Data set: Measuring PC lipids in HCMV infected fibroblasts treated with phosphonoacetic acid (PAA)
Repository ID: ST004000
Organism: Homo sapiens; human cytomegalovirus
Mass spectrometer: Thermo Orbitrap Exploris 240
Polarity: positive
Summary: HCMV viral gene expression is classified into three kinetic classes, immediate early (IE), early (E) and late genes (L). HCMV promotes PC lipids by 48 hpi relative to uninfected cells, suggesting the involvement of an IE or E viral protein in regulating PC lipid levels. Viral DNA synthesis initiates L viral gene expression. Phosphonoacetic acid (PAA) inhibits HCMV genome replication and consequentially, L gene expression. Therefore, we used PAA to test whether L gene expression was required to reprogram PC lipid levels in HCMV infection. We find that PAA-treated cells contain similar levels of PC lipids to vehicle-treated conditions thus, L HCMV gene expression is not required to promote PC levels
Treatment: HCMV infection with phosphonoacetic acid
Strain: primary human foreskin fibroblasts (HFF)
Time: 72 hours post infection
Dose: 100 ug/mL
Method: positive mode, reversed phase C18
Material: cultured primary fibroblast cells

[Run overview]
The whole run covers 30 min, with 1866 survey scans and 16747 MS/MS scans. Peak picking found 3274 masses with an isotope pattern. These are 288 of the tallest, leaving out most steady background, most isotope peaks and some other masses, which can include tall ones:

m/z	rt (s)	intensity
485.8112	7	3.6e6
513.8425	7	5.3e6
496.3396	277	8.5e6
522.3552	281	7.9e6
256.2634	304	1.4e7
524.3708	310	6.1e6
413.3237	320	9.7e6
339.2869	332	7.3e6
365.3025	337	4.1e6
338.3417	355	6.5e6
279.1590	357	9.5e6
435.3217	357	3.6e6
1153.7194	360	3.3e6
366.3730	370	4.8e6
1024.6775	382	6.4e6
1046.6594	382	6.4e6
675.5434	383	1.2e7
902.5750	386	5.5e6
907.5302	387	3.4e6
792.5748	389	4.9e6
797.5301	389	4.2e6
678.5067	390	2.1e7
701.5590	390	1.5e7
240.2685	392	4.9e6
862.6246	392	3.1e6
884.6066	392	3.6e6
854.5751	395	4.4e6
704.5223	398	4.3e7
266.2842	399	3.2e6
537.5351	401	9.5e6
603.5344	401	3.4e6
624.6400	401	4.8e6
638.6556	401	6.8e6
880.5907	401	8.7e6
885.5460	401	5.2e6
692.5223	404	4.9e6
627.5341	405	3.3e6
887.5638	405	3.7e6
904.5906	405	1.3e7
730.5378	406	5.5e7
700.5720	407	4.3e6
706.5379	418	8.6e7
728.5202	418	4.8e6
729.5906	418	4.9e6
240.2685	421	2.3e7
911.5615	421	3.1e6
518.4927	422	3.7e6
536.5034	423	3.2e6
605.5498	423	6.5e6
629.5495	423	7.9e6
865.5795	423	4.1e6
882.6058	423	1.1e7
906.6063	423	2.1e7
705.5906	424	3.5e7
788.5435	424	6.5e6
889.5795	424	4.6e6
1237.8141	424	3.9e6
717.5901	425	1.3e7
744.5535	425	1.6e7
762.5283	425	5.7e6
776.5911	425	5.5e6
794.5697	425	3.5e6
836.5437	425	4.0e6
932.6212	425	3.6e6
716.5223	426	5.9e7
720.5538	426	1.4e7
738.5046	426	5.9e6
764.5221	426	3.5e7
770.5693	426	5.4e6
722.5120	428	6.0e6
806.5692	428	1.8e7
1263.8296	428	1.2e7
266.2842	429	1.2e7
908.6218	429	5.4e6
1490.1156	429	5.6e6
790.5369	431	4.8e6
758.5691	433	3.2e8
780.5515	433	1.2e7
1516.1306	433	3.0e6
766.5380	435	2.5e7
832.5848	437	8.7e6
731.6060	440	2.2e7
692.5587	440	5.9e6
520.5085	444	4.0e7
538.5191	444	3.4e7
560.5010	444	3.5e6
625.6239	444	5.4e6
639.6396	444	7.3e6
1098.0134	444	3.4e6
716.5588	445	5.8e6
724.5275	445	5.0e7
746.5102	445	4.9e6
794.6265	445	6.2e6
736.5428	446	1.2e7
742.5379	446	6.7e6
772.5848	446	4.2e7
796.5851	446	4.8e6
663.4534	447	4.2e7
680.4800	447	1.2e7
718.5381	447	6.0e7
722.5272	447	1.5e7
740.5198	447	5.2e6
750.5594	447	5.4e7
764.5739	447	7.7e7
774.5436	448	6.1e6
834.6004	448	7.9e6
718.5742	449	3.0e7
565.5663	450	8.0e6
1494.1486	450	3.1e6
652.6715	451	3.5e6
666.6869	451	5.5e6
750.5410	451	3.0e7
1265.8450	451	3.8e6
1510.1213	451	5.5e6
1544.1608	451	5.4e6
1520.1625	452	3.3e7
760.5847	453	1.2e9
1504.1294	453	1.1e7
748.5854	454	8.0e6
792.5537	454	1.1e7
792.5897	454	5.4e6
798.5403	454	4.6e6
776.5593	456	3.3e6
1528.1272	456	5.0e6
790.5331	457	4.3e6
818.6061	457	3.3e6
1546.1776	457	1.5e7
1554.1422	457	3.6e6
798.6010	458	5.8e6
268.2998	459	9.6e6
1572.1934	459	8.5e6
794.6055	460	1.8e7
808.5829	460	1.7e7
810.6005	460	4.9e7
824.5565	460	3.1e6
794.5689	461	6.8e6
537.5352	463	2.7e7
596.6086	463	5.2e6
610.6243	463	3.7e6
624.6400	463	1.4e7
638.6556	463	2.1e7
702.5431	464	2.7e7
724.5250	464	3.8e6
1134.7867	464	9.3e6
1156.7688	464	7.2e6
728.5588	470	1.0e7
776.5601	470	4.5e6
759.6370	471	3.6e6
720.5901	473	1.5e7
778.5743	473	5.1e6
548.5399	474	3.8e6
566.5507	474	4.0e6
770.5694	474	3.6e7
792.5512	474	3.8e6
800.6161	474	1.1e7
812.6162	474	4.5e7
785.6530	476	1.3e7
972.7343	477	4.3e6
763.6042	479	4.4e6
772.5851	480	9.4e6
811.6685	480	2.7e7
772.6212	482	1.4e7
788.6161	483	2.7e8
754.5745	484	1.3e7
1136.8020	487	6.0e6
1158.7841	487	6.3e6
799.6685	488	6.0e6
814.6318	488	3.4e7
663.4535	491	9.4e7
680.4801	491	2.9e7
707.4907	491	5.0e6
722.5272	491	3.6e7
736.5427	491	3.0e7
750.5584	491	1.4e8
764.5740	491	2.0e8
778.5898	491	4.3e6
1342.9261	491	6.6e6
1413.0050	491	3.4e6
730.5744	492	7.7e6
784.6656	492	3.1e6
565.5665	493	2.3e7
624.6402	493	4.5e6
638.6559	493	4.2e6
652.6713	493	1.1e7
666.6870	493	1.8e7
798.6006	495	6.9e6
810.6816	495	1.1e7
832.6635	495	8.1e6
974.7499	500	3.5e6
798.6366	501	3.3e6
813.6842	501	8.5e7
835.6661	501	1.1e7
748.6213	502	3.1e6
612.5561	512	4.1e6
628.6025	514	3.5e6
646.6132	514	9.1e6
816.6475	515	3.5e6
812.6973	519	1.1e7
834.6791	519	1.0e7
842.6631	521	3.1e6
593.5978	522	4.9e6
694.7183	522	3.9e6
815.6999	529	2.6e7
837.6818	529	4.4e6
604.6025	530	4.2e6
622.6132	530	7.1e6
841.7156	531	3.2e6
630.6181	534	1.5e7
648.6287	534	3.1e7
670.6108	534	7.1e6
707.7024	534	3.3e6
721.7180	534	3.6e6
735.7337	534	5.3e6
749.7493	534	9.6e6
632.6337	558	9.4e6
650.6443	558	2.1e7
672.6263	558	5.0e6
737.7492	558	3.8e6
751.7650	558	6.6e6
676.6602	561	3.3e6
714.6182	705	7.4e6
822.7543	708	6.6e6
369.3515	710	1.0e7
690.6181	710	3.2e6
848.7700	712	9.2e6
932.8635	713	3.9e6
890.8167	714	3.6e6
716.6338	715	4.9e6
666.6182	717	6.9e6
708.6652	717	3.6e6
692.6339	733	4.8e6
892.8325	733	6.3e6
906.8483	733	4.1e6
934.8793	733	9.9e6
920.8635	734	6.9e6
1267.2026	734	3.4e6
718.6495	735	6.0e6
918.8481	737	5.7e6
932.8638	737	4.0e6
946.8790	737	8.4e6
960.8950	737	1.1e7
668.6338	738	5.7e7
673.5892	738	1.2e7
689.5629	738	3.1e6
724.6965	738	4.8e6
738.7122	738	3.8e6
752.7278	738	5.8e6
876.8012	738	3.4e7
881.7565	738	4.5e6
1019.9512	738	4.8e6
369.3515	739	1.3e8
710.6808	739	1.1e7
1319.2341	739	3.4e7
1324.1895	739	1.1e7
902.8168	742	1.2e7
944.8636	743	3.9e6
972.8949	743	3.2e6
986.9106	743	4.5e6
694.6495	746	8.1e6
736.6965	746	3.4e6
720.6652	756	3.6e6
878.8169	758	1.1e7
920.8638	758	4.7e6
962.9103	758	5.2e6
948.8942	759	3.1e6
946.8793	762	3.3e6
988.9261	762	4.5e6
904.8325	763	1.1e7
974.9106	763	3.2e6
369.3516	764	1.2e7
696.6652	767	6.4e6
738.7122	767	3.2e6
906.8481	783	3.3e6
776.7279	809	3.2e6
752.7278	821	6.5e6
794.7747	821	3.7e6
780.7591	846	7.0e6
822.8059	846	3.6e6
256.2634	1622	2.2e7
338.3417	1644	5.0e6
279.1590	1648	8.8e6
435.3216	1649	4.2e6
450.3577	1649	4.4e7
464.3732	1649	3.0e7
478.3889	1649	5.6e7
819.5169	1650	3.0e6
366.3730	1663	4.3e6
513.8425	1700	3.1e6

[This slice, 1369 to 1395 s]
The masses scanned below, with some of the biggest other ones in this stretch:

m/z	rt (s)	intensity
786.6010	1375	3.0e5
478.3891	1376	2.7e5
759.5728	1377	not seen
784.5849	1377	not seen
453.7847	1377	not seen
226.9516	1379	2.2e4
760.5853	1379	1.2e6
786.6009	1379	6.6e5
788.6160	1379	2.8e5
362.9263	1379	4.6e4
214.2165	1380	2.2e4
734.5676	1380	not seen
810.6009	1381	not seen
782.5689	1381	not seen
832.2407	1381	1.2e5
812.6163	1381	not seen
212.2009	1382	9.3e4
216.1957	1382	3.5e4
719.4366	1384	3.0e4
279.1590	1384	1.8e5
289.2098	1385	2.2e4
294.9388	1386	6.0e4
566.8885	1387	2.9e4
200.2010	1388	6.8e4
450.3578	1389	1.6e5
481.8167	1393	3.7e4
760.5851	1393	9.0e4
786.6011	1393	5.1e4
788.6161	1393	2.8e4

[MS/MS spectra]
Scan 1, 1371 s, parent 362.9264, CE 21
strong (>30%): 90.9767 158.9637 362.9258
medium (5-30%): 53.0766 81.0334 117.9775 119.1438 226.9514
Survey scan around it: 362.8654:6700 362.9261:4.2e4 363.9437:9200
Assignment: Likely salt cluster ion.

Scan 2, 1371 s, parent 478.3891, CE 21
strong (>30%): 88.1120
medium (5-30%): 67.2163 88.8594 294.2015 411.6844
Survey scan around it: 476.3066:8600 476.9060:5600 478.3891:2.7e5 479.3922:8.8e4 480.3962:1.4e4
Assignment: The ion is C29H52NO4+. Likely class: Steroids and steroid derivatives.

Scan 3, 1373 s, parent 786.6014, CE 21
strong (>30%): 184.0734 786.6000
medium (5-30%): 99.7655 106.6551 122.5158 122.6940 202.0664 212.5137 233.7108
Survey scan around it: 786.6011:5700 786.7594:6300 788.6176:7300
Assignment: Best ion formula, uncertain: C44H85NO8P+. This scan alone may not settle the call. The spectrum may be mixed.

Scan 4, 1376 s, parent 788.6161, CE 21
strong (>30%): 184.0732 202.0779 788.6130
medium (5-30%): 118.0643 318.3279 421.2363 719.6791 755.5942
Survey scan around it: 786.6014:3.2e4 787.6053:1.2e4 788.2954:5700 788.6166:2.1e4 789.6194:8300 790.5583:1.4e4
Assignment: Assigned ions: 184.0732 C5H15NO4P+, 118.0643 C8H8N+. Level 3: PC 36:1 | C44H86NO8P | [M+H]+. Sum composition; the individual chains are not resolved.

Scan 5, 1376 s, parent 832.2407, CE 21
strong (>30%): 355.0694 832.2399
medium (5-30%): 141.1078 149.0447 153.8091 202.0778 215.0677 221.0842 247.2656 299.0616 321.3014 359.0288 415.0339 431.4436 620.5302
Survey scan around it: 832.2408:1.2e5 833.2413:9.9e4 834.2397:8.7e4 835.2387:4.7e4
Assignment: Likely siloxane background ion.

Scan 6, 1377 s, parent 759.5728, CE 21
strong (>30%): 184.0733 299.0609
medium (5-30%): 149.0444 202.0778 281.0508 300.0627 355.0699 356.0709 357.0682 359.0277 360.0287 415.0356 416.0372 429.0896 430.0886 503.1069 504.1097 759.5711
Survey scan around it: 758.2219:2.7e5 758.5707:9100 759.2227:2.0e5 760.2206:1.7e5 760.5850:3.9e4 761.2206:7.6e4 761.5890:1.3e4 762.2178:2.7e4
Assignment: No formula scored well. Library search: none.

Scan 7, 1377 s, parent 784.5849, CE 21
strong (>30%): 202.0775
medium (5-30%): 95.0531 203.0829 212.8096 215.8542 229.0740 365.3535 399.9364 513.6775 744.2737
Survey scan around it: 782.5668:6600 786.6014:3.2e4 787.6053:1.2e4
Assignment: Probably PC 36:3, C44H82NO8P, as [M+H]+.

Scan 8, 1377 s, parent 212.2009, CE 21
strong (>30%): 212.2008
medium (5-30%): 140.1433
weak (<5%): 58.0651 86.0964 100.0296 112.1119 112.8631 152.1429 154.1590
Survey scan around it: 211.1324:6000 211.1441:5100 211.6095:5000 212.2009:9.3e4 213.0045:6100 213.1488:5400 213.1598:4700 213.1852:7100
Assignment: Fragment formulas: 154.1590 C10H20N+, 152.1429 C10H18N+, 140.1433 C9H18N+, 112.1119 C7H14N+, 86.0964 C5H12N+, 58.0651 C3H8N+. The ion is C13H26NO+.

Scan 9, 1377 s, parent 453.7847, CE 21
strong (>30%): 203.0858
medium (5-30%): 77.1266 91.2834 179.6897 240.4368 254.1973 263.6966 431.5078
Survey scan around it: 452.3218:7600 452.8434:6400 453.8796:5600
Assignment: Likely inorganic or metal-containing ion. This scan alone may not settle the call.

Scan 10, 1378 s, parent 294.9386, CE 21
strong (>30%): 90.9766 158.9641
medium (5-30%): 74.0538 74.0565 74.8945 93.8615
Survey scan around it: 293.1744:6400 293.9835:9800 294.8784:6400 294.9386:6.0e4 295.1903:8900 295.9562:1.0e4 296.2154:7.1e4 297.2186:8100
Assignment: Likely salt cluster ion.

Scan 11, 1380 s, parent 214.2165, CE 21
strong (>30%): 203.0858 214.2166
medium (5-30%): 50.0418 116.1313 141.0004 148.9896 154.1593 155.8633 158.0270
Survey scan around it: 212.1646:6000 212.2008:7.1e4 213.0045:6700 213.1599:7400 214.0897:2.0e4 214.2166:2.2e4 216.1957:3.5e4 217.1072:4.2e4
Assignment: Best ion formula, uncertain: C13H28NO+. This spectrum alone may not be enough to confirm it.

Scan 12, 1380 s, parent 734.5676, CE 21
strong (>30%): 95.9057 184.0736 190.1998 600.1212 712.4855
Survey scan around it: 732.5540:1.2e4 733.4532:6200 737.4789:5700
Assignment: Lipid: PC 32:0 (C40H80NO8P, [M+H]+). Sum composition; the individual chains are not resolved.

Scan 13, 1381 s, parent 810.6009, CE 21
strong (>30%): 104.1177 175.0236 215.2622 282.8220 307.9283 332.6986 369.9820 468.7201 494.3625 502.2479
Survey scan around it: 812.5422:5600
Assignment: Best ion formula, uncertain: C46H85NO8P+. Some main peaks are unassigned, so the spectrum may be mixed.

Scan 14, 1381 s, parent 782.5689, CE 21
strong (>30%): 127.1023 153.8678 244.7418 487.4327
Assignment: Best ion formula, uncertain: C44H81NO8P+. Some main peaks are unassigned, so the spectrum may be mixed.

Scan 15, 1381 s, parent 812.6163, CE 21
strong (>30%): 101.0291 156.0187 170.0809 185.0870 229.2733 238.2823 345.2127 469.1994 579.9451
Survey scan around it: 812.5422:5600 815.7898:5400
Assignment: Best ion formula, uncertain: C46H87NO8P+. Some main peaks are unassigned, so the spectrum may be mixed.

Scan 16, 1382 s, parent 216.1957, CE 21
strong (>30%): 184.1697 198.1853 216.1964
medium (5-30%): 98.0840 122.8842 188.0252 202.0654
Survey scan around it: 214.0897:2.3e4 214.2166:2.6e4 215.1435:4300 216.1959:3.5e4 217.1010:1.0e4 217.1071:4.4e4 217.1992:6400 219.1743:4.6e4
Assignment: Peaks explained: 198.1853 C12H24NO+, 184.1697 C11H22NO+. The ion is C12H26NO2+.

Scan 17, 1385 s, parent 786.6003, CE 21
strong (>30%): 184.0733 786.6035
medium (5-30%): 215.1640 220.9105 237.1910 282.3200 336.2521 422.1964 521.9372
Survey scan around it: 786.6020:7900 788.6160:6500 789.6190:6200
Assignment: Peaks explained: 215.1640 C12H23O3+, 184.0733 C5H15NO4P+. Fragments are those of a phosphatidylcholine. Mass fits PC 36:2, C44H84NO8P, as [M+H]+.

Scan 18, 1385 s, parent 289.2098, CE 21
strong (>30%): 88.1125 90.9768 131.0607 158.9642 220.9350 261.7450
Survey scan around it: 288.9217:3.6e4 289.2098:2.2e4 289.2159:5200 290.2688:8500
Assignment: Likely inorganic or metal-containing ion. The spectrum may be mixed.

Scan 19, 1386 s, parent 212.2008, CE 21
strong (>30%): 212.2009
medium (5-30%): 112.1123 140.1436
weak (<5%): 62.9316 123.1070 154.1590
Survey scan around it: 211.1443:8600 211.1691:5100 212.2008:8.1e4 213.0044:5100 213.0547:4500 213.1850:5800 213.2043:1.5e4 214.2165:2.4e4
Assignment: Fragment formulas: 154.1590 C10H20N+, 140.1436 C9H18N+, 112.1123 C7H14N+. The ion is C13H26NO+.

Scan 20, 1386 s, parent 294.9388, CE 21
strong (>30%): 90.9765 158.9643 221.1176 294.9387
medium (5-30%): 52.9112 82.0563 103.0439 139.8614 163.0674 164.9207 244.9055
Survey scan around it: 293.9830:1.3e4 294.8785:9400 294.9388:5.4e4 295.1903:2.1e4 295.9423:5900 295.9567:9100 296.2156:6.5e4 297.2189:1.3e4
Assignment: Likely salt cluster ion.

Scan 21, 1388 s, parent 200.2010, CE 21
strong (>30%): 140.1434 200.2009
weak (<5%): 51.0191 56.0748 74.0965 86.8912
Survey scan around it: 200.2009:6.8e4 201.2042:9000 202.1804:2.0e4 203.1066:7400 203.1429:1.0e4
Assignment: Assigned ions: 140.1434 C9H18N+, 74.0965 C4H12N+. The ion is C12H26NO+.

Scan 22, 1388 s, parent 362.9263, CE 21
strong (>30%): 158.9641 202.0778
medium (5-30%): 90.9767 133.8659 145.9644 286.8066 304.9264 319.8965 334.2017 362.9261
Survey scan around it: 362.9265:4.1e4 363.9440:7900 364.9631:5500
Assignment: Likely salt cluster ion.

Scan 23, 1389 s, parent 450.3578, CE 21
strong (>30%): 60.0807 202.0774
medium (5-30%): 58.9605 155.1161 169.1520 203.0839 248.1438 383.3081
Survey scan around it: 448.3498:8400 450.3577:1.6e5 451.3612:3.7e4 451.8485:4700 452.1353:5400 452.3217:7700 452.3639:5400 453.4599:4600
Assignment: Best ion formula, uncertain: C27H48NO4+. This scan alone may not settle the call.

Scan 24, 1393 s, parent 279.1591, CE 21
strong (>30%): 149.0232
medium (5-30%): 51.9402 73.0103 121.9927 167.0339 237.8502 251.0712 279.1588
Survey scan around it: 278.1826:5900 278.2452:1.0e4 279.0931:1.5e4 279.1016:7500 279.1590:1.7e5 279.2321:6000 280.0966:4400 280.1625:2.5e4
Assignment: Assigned product ions: 167.0339 C8H7O4+, 149.0232 C8H5O3+. C16H23O4+; most likely C16H22O4 as [M+H]+. No structure assigned. Likely class: Benzene and substituted derivatives.
Possible structures for C16H22O4 [M+H]+ (probability): Diisobutyl phthalate, CC(C)COC(=O)c1ccccc1C(=O)OCC(C)C 0.20; Octyl hydrogen phthalate, CCCCCCCCOC(=O)c1ccccc1C(=O)O 0.05; Dibutyl phthalate, CCCCOC(=O)c1ccccc1C(=O)OCCCC 0.04; none of these 0.71

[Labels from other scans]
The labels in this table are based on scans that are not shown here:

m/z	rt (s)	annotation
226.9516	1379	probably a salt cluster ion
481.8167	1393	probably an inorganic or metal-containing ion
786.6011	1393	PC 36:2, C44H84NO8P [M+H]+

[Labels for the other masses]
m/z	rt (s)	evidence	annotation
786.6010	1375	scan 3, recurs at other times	tentatively C44H85NO8P+ (the spectrum may be mixed) (perhaps background, or a peak's tail)
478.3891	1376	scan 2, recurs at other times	C29H52NO4+ (perhaps background, or a peak's tail)
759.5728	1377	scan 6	unassigned
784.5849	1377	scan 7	likely PC 36:3, C44H82NO8P [M+H]+ (not in the survey scan, so doubtful)
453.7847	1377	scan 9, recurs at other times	probably an inorganic or metal-containing ion (not in the survey scan, so doubtful) (perhaps background, or a peak's tail)
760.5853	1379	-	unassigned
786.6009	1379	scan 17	PC 36:2, C44H84NO8P [M+H]+
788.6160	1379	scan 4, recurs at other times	PC 36:1, C44H86NO8P [M+H]+ (perhaps background, or a peak's tail)
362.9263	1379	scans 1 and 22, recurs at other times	probably a salt cluster ion (perhaps background, or a peak's tail)
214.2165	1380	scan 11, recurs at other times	tentatively C13H28NO+ (perhaps background, or a peak's tail)
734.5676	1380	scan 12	PC 32:0, C40H80NO8P [M+H]+ (not in the survey scan, so doubtful)
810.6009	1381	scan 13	tentatively C46H85NO8P+ (the spectrum may be mixed) (not in the survey scan, so doubtful)
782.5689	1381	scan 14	tentatively C44H81NO8P+ (the spectrum may be mixed) (not in the survey scan, so doubtful)
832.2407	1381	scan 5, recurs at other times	probably a siloxane background ion (perhaps background, or a peak's tail)
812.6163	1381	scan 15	tentatively C46H87NO8P+ (the spectrum may be mixed) (not in the survey scan, so doubtful)
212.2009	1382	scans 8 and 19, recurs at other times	C13H26NO+ (perhaps background, or a peak's tail)
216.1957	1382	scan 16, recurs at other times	C12H26NO2+ (perhaps background, or a peak's tail)
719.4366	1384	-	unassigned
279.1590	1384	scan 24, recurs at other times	probably C16H22O4 [M+H]+ (perhaps background, or a peak's tail)
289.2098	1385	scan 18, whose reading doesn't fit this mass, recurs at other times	unassigned (perhaps background, or a peak's tail)
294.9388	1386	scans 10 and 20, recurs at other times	probably a salt cluster ion (perhaps background, or a peak's tail)
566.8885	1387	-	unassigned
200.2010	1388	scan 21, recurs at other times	C12H26NO+ (perhaps background, or a peak's tail)
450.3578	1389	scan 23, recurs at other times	tentatively C27H48NO4+ (perhaps background, or a peak's tail)
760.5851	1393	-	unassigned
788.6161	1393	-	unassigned